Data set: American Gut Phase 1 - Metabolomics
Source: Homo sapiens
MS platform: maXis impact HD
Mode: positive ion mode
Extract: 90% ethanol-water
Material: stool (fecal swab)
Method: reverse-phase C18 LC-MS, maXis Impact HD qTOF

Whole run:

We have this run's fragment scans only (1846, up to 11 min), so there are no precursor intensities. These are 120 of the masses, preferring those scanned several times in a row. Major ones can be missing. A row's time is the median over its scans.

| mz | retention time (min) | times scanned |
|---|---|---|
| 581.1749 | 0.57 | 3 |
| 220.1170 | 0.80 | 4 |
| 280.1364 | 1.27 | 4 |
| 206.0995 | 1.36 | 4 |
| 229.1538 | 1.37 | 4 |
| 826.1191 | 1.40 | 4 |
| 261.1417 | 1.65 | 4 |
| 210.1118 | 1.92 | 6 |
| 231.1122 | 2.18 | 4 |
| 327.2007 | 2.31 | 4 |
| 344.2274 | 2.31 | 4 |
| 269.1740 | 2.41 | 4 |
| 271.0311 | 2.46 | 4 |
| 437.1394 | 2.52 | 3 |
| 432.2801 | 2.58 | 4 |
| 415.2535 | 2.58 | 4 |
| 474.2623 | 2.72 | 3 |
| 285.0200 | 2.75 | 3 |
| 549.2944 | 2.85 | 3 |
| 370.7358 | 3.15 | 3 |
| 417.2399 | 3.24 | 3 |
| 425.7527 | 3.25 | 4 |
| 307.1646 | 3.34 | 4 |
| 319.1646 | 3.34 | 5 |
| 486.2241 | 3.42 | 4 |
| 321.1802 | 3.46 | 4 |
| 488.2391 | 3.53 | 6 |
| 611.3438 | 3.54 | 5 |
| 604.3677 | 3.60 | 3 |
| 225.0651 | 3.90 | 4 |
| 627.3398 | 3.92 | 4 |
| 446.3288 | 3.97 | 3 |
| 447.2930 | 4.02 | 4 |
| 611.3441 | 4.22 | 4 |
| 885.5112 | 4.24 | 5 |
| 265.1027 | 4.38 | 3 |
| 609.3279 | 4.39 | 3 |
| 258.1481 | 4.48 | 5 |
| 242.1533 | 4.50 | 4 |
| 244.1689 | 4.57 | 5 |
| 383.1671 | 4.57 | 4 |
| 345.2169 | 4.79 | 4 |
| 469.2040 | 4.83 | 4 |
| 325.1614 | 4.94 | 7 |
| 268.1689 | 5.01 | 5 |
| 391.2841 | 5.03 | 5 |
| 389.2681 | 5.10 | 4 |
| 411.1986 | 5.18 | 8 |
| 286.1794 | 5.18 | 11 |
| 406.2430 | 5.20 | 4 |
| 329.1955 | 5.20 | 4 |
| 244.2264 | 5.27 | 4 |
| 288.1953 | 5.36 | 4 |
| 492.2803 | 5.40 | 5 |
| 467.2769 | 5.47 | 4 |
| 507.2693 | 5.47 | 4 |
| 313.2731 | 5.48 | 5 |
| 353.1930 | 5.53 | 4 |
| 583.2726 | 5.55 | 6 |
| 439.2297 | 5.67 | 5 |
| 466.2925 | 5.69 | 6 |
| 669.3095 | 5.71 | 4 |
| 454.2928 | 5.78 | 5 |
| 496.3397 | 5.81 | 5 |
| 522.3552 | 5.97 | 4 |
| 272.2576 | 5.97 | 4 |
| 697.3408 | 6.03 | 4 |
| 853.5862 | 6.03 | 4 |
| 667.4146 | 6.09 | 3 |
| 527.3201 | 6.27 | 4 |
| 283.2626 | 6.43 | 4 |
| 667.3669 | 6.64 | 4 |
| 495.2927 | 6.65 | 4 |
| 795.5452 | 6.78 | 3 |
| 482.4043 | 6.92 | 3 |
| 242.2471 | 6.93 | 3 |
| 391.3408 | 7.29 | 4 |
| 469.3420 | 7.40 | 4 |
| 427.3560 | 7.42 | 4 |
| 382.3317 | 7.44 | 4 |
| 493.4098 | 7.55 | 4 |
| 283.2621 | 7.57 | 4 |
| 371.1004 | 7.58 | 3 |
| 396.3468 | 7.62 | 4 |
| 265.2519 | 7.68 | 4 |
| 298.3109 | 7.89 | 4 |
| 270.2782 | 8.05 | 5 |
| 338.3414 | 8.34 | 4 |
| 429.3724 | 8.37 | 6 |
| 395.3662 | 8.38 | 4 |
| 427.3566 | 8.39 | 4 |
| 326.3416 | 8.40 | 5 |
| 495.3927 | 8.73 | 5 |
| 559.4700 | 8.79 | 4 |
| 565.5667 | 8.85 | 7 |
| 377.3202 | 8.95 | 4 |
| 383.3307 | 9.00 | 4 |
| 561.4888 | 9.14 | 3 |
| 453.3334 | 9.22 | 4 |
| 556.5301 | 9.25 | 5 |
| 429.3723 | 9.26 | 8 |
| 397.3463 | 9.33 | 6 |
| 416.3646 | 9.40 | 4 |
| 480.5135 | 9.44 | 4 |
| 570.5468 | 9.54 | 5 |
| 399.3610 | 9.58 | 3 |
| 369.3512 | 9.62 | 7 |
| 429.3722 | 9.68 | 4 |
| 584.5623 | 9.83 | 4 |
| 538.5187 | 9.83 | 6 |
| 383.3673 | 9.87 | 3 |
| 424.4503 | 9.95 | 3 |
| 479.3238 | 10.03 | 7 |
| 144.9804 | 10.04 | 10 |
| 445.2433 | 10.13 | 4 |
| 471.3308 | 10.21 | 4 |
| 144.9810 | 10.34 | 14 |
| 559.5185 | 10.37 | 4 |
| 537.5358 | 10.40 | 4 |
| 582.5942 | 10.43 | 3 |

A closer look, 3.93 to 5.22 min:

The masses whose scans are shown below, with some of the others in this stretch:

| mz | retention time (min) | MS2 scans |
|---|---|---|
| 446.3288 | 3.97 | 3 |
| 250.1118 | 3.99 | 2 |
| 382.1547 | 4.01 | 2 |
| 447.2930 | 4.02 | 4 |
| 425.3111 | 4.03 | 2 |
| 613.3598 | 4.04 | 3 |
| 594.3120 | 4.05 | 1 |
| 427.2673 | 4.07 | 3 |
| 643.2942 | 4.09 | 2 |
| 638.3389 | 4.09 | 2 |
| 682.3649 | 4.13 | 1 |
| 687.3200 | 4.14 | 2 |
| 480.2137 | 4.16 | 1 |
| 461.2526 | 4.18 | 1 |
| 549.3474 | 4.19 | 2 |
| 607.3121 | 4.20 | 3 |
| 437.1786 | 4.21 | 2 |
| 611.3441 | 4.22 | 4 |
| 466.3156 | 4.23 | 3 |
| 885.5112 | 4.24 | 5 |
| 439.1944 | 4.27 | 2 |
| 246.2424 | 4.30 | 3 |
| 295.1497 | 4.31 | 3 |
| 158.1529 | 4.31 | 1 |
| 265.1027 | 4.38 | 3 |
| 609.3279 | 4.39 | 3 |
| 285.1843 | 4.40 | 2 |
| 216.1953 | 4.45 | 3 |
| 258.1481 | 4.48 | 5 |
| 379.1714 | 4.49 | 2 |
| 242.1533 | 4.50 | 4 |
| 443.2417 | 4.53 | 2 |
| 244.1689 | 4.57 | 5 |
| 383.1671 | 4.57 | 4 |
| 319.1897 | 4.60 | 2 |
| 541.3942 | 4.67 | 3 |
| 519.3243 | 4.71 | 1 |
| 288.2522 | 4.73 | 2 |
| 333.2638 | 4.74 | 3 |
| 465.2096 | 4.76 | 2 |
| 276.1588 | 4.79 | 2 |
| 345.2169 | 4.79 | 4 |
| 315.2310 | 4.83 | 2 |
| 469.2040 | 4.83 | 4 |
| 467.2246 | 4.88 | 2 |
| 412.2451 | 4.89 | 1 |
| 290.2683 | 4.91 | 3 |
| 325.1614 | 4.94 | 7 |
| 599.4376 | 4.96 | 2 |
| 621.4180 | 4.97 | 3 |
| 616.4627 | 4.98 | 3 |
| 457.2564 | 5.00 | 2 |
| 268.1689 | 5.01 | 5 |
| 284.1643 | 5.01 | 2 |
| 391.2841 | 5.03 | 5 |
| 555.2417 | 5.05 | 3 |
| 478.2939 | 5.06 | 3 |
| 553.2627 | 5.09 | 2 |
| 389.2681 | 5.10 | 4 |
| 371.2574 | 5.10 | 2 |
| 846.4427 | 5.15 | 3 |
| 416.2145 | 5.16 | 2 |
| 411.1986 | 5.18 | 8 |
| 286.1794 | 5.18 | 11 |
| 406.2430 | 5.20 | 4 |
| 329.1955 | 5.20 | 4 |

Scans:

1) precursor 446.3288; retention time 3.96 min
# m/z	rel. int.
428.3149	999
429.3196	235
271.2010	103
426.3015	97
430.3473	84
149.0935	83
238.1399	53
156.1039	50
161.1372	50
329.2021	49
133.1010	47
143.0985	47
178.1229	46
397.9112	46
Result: The ion is C27H44NO4+. This scan alone may not settle the call.
Assigned peaks:
  428.3149 = C27H42NO3+
  133.1010 = C10H13+

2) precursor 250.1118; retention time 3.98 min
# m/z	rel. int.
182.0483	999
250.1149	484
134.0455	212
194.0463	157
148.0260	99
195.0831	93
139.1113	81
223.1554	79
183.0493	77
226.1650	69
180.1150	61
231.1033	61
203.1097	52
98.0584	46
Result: Losses from the precursor: C5H8 to 182.0483. Low-mass fragments fit 139.1113 C9H15O+.

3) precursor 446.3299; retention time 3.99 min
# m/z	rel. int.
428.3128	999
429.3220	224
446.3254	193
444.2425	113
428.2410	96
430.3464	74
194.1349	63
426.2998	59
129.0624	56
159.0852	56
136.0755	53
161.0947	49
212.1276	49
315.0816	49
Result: Tentative composition C24H48NO4S+.

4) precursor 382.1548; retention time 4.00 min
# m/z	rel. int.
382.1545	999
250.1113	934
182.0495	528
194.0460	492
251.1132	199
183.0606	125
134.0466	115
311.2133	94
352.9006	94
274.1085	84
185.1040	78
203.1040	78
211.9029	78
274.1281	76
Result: Ion C16H24N5O4S+, likely [M+H]+ of C16H23N5O4S; structure open. Likely class: Purine nucleosides.
Assigned peaks:
  382.1545 = precursor
  274.1281 = C13H16N5O2+
  250.1113 = C11H16N5S+
  134.0466 = C7H6N2O+•
Possible structures for C16H23N5O4S [M+H]+ (probability):
  38% CSc1nc(NCC=C(C)C)c2ncn(C3OC(CO)C(O)C3O)c2n1
  11% C=C(C)CCNc1nc(SC)nc2c1ncn2C1OC(CO)C(O)C1O
  51% something else

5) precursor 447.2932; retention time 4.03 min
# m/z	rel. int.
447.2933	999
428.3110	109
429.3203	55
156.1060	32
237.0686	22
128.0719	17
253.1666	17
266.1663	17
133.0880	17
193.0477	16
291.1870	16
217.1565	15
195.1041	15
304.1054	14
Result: Tentative composition C21H44NaO8+. Another ion of the same compound would help confirm this.

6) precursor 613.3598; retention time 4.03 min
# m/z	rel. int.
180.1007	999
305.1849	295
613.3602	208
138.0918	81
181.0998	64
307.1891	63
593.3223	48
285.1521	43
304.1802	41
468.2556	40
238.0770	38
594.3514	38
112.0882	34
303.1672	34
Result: Tentative composition C33H49N4O7+.
Assigned peaks:
  613.3602 = precursor
  305.1849 = C17H25N2O3+
  304.1802 = C20H22N3+
  181.0998 = C14H13+
  180.1007 = C10H14NO2+

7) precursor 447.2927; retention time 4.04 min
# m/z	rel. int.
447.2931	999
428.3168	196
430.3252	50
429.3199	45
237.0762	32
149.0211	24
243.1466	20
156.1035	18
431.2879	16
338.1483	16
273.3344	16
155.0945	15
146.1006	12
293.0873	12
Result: Tentative composition C21H44NaO8+. Another ion of the same compound would help confirm this.

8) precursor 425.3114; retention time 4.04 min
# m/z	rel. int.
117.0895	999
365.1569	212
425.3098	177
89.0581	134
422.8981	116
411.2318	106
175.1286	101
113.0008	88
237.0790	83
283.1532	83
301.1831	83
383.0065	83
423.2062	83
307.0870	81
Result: Tentatively PPG (7), CC(O)COC(C)COC(C)COC(C)COC(C)COC(C)COC(C)CO (C21H44O8, [M+H]+).
Assigned peaks:
  425.3098 = precursor
  117.0895 = C6H13O2+
  89.0581 = C4H9O2+
Possible structures for C21H44O8 [M+H]+ (probability):
  60% PPG (7), CC(O)COC(C)COC(C)COC(C)COC(C)COC(C)COC(C)CO
  40% something else

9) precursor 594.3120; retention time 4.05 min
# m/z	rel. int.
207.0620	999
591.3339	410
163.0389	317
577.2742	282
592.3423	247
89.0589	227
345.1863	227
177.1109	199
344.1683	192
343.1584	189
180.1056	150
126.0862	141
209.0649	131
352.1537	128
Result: Low-mass fragments fit 89.0589 C4H9O2+. Commonly read as 89.0589 (polyethylene glycol unit), though other structures fit.

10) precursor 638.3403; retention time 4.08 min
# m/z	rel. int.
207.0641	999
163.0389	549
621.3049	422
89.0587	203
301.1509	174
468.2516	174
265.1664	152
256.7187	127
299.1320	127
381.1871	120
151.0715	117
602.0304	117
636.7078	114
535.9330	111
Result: Low-mass fragments fit 89.0587 C4H9O2+. Commonly read as 89.0587 (polyethylene glycol unit), though other structures fit.

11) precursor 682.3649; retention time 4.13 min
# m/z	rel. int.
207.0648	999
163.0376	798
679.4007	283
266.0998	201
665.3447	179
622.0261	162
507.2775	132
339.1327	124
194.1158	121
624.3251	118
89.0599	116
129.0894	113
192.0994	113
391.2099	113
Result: Low-mass fragments fit 89.0599 C4H9O2+.

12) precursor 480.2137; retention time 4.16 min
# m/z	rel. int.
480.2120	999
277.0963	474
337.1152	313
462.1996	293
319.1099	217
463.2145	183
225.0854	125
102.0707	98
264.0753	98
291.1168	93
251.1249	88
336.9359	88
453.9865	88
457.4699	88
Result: Level 4: C24H26FN7O3 | [M+H]+.
Assigned peaks:
  480.2120 = precursor
  462.1996 = C24H25FN7O2+
  337.1152 = C17H15N5O3+•
  225.0854 = C8H11N5O3+•
  102.0707 = C5H9FN+

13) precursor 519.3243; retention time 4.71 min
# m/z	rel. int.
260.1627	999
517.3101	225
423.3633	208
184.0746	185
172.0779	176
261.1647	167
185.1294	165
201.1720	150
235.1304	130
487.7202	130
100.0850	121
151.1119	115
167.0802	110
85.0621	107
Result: Low-mass fragments fit 151.1119 C10H15O+.

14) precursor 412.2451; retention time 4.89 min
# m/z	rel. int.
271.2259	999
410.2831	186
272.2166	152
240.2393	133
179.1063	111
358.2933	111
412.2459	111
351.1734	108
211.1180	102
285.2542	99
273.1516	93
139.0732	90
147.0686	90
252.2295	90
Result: LPE 13:0, C18H38NO7P, [M+H]+; lysophosphatidylethanolamine by its class-specific fragments.
Assigned peaks:
  412.2459 = precursor
  271.2259 = C16H31O3+
  252.2295 = C16H30NO+
  211.1180 = C11H17NO3+•
  179.1063 = C11H15O2+

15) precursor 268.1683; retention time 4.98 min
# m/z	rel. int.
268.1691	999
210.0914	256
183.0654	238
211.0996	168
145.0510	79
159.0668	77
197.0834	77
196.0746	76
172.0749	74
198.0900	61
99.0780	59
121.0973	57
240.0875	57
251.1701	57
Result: Ion C18H22NO+, likely [M+H]+ of C18H21NO; structure open.

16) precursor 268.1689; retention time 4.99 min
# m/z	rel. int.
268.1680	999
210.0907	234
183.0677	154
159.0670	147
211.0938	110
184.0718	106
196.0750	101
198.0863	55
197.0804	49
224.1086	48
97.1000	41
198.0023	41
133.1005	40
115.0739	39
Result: Formula candidates: C18H22NO+ 0.88. Top candidate: [M+H]+ of C18H21NO. Assuming C18H22NO+: assigned ions: 210.0907 C14H12NO+, 196.0750 C13H10NO+, 133.1005 C10H13+, 97.1000 C7H13+.

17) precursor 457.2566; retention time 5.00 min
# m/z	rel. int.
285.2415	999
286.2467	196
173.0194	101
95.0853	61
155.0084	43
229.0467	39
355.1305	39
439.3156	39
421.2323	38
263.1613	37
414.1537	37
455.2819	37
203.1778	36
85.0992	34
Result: A weak lead: LPG 14:0, C20H41O9P, [M+H]+.
Assigned peaks:
  285.2415 = C17H33O3+
  173.0194 = C3H10O6P+
  95.0853 = C7H11+

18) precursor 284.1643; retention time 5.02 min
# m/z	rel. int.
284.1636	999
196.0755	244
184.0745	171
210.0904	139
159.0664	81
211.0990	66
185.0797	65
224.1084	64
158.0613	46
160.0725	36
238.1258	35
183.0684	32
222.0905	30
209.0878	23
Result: Formula candidates: C18H22NO2+ 0.92. Top candidate: [M+H]+ of C18H21NO2. Assuming C18H22NO2+: fragment formulas: 222.0905 C15H12NO+, 210.0904 C14H12NO+, 196.0755 C13H10NO+.

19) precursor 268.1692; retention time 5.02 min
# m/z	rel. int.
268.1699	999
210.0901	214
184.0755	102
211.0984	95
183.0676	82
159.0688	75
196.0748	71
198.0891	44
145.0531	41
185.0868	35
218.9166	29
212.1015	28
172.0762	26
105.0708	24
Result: Formula candidates: C18H22NO+ 0.91. Top candidate: [M+H]+ of C18H21NO. Assuming C18H22NO+: fragments: 210.0901 C14H12NO+, 198.0891 C13H12NO+, 196.0748 C13H10NO+, 184.0755 C12H10NO+.

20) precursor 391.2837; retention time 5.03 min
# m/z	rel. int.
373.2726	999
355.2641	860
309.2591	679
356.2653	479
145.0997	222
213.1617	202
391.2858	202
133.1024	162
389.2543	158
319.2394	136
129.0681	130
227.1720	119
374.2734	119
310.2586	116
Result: The ion is C24H39O4+. This scan alone may not settle the call.

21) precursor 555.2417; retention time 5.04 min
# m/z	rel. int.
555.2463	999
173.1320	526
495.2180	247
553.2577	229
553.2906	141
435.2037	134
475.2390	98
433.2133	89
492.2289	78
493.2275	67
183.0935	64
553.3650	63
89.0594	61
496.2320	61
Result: Losses from the precursor: C2H4O2 to 495.2180. Low-mass fragments fit 173.1320 C13H17+, 89.0594 C4H9O2+.

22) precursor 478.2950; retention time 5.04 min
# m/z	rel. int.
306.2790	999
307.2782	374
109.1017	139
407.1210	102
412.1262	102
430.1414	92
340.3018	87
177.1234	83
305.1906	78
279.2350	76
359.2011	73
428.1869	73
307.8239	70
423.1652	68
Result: Tentative composition C23H45NO7P+. This scan alone may not settle the call.
Assigned peaks:
  306.2790 = C20H36NO+
Possible structures for C23H44NO7P [M+H]+ (probability):
  27% GP-NAE 18:2, CCCCCC=CCC=CCCCCCCCC(=O)NCCOP(=O)(O)OCC(O)CO
  10% CCCCCC=CCC=CCCCCCCCC(=O)C(CN)OP(=O)(O)OCC(O)CO
  63% something else

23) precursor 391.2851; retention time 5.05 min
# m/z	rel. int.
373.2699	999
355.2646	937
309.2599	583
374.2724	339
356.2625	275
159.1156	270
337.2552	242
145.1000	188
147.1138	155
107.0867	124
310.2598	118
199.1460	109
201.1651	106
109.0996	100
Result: The ion is C24H39O4+. This scan alone may not settle the call.

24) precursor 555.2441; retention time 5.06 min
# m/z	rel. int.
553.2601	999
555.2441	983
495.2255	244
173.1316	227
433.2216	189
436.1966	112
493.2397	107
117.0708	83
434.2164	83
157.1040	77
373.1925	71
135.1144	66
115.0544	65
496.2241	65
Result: Low-mass fragments fit 173.1316 C13H17+, 115.0544 C9H7+.

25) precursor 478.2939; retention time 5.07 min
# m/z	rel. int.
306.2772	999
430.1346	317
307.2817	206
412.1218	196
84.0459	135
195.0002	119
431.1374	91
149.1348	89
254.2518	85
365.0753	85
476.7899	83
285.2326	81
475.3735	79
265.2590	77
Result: Ion C23H45NO7P+, likely [M+H]+ of C23H44NO7P; structure open. This scan alone may not settle the call.
Assigned peaks:
  306.2772 = C20H36NO+
Possible structures for C23H44NO7P [M+H]+ (probability):
  31% GP-NAE 18:2, CCCCCC=CCC=CCCCCCCCC(=O)NCCOP(=O)(O)OCC(O)CO
  12% CCCCCC=CCC=CCCCCCCCC(=O)C(CN)OP(=O)(O)OCC(O)CO
  57% something else

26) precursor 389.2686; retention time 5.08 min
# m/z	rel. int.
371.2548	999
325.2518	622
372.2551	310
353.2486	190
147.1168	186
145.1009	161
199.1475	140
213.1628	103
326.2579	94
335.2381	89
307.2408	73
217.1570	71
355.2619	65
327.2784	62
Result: [M+H]+ of C24H36O4; a weak lead is 3,12-Diketocholanic acid, CC(CCC(=O)O)C1CCC2C3CCC4CC(=O)CCC4(C)C3CC(=O)C12C or something close to it. Likely class: Steroids and steroid derivatives.
Assigned peaks:
  371.2548 = C24H35O3+
  325.2518 = C23H33O+
  307.2408 = C23H31+
  217.1570 = C15H21O+
  213.1628 = C16H21+
  199.1475 = C15H19+
  147.1168 = C11H15+
  145.1009 = C11H13+
Possible structures for C24H36O4 [M+H]+ (probability):
  32% 3,12-Diketocholanic acid, CC(CCC(=O)O)C1CCC2C3CCC4CC(=O)CCC4(C)C3CC(=O)C12C
  5% 7,12-Dioxo-5beta-cholan-24-oic acid, CC(CCC(=O)O)C1CCC2C3C(=O)CC4CCCCC4(C)C3CC(=O)C12C
  63% something else

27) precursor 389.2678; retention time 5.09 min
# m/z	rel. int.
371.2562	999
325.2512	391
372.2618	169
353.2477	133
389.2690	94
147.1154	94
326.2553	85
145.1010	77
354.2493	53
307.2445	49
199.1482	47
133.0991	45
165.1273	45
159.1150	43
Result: [M+H]+ of C24H36O4; a weak lead is 3,12-Diketocholanic acid, CC(CCC(=O)O)C1CCC2C3CCC4CC(=O)CCC4(C)C3CC(=O)C12C or something close to it. Likely class: Steroids and steroid derivatives.
Assigned peaks:
  389.2690 = precursor
  371.2562 = C24H35O3+
  353.2477 = C24H33O2+
  325.2512 = C23H33O+
  199.1482 = C15H19+
  165.1273 = C11H17O+
  159.1150 = C12H15+
  147.1154 = C11H15+
  145.1010 = C11H13+
Possible structures for C24H36O4 [M+H]+ (probability):
  32% 3,12-Diketocholanic acid, CC(CCC(=O)O)C1CCC2C3CCC4CC(=O)CCC4(C)C3CC(=O)C12C
  5% 7,12-Dioxo-5beta-cholan-24-oic acid, CC(CCC(=O)O)C1CCC2C3C(=O)CC4CCCCC4(C)C3CC(=O)C12C
  63% something else

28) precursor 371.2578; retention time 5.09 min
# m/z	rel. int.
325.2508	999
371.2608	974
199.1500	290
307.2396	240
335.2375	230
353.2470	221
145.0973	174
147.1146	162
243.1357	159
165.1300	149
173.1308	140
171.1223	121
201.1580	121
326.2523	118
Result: Elutes with scan 26, and the two masses fit one molecule, C24H36O4, as [M+H]+ there and [M+H-H2O]+ here. From this scan alone: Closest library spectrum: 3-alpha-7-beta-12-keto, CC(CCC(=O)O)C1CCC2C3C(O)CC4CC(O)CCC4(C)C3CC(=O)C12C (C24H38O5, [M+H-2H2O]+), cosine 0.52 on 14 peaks; too weak to name it. Losses from the precursor: H2O to 353.2470, CH2O2 to 325.2508, CH2O2 + H2O to 307.2396.

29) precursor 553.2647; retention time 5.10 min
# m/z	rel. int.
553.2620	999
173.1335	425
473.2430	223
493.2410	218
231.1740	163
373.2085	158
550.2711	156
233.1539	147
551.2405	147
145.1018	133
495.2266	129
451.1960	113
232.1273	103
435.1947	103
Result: Tentative composition C26H42NaO11+. This scan alone may not settle the call.

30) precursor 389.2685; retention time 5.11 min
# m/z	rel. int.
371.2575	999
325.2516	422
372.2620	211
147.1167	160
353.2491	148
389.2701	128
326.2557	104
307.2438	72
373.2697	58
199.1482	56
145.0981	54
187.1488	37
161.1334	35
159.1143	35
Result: [M+H]+ of C24H36O4; a weak lead is 3,12-Diketocholanic acid, CC(CCC(=O)O)C1CCC2C3CCC4CC(=O)CCC4(C)C3CC(=O)C12C or something close to it. Likely class: Steroids and steroid derivatives.
Assigned peaks:
  389.2701 = precursor
  371.2575 = C24H35O3+
  325.2516 = C23H33O+
  199.1482 = C15H19+
  147.1167 = C11H15+
Possible structures for C24H36O4 [M+H]+ (probability):
  32% 3,12-Diketocholanic acid, CC(CCC(=O)O)C1CCC2C3CCC4CC(=O)CCC4(C)C3CC(=O)C12C
  5% 7,12-Dioxo-5beta-cholan-24-oic acid, CC(CCC(=O)O)C1CCC2C3C(=O)CC4CCCCC4(C)C3CC(=O)C12C
  63% something else

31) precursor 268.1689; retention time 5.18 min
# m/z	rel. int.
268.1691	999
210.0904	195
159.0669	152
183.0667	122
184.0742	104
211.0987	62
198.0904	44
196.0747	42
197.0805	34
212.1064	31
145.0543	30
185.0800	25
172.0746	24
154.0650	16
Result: Level 4: C18H21NO | [M+H]+.
Assigned peaks:
  268.1691 = precursor
  212.1064 = C14H14NO+
  211.0987 = C14H13NO+•
  210.0904 = C14H12NO+
  198.0904 = C13H12NO+
  196.0747 = C13H10NO+
  183.0667 = C12H9NO+•
  172.0746 = C11H10NO+
  159.0669 = C10H9NO+•
  154.0650 = C11H8N+

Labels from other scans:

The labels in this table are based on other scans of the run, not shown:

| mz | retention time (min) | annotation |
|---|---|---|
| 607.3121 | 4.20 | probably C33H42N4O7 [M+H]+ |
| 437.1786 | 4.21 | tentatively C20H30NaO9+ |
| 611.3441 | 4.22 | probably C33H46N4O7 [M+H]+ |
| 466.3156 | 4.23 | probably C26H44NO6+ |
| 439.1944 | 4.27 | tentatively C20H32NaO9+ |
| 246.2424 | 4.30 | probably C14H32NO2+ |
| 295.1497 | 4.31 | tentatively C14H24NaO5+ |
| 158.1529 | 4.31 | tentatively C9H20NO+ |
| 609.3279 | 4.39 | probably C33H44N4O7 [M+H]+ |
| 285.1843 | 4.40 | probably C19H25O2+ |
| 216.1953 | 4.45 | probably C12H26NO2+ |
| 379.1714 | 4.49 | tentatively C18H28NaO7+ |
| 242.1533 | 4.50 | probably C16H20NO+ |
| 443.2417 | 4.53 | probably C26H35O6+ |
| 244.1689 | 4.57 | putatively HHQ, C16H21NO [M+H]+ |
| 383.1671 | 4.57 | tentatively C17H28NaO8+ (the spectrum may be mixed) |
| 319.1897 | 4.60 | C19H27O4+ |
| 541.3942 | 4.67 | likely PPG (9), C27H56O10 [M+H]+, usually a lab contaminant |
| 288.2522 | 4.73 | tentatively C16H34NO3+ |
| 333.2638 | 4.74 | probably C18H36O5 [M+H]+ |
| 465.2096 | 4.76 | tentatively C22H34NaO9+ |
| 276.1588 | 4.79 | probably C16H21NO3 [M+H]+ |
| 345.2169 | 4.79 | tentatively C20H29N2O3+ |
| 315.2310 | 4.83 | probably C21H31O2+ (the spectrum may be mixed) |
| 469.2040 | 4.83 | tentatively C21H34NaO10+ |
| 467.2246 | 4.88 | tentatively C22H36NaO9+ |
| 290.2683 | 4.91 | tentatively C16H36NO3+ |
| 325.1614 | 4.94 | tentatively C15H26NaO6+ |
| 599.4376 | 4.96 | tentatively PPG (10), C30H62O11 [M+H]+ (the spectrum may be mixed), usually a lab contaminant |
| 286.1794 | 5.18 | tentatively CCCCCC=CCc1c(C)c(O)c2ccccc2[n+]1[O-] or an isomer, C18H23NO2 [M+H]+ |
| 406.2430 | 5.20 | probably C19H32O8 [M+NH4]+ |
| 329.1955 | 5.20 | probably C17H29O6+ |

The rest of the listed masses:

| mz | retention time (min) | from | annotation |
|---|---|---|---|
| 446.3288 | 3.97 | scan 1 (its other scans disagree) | probably C27H44NO4+ |
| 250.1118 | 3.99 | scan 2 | not assigned |
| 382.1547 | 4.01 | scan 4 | probably C16H23N5O4S [M+H]+ |
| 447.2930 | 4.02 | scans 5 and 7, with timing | probably [M+Na]+ of the molecule that gives 425.3111 (tentatively PPG (7)), usually a lab contaminant |
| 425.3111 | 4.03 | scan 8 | tentatively PPG (7), C21H44O8 [M+H]+, usually a lab contaminant |
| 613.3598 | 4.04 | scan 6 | tentatively C33H49N4O7+ |
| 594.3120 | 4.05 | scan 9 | not assigned |
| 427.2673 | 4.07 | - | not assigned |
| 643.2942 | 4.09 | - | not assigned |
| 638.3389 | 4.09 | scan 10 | not assigned |
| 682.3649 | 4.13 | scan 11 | not assigned |
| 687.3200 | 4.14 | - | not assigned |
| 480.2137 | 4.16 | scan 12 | probably C24H26FN7O3 [M+H]+ |
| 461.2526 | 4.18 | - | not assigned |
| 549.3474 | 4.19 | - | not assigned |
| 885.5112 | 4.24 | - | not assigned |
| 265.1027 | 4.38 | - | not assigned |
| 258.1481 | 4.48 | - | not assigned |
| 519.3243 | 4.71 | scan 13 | not assigned |
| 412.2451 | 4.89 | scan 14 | LPE 13:0, C18H38NO7P [M+H]+ |
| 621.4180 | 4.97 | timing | probably [M+Na]+ of the molecule that gives 599.4376 (tentatively PPG (10)), usually a lab contaminant |
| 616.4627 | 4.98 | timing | probably [M+NH4]+ of the molecule that gives 599.4376 (tentatively PPG (10)), usually a lab contaminant |
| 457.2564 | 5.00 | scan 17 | tentatively LPG 14:0, C20H41O9P [M+H]+ |
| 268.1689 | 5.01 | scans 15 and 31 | probably C18H21NO [M+H]+ |
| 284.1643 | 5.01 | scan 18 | not assigned |
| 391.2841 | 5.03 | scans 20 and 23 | probably C24H39O4+ |
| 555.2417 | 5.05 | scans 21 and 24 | not assigned |
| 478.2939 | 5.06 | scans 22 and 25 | probably C23H44NO7P [M+H]+ |
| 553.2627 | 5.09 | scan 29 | tentatively C26H42NaO11+ |
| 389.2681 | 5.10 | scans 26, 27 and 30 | tentatively 3,12-Diketocholanic acid or an isomer, C24H36O4 [M+H]+ |
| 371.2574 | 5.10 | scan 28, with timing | probably [M+H-H2O]+ of the molecule that gives 389.2681 (tentatively 3,12-Diketocholanic acid or an isomer) |
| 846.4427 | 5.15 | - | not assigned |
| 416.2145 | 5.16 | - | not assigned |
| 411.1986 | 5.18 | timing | probably [M+Na]+ of the molecule that gives 406.2430 (C19H32O8) |

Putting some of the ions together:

- At 4.03 min, 2 masses probably come from one molecule, tentatively PPG (7) (C21H44O8), usually a lab contaminant: 425.3111 [M+H]+ and 447.2930 [M+Na]+.
- At 4.96 min, 3 masses probably come from one molecule, tentatively PPG (10) (C30H62O11), usually a lab contaminant: 599.4376 [M+H]+, 621.4180 [M+Na]+ and 616.4627 [M+NH4]+.
- At 5.10 min, 2 masses probably come from one molecule, tentatively 3,12-Diketocholanic acid or an isomer (C24H36O4): 389.2681 [M+H]+ and 371.2574 [M+H-H2O]+.
- At 5.20 min, 2 masses probably come from one molecule, C19H32O8: 406.2430 [M+NH4]+ and 411.1986 [M+Na]+.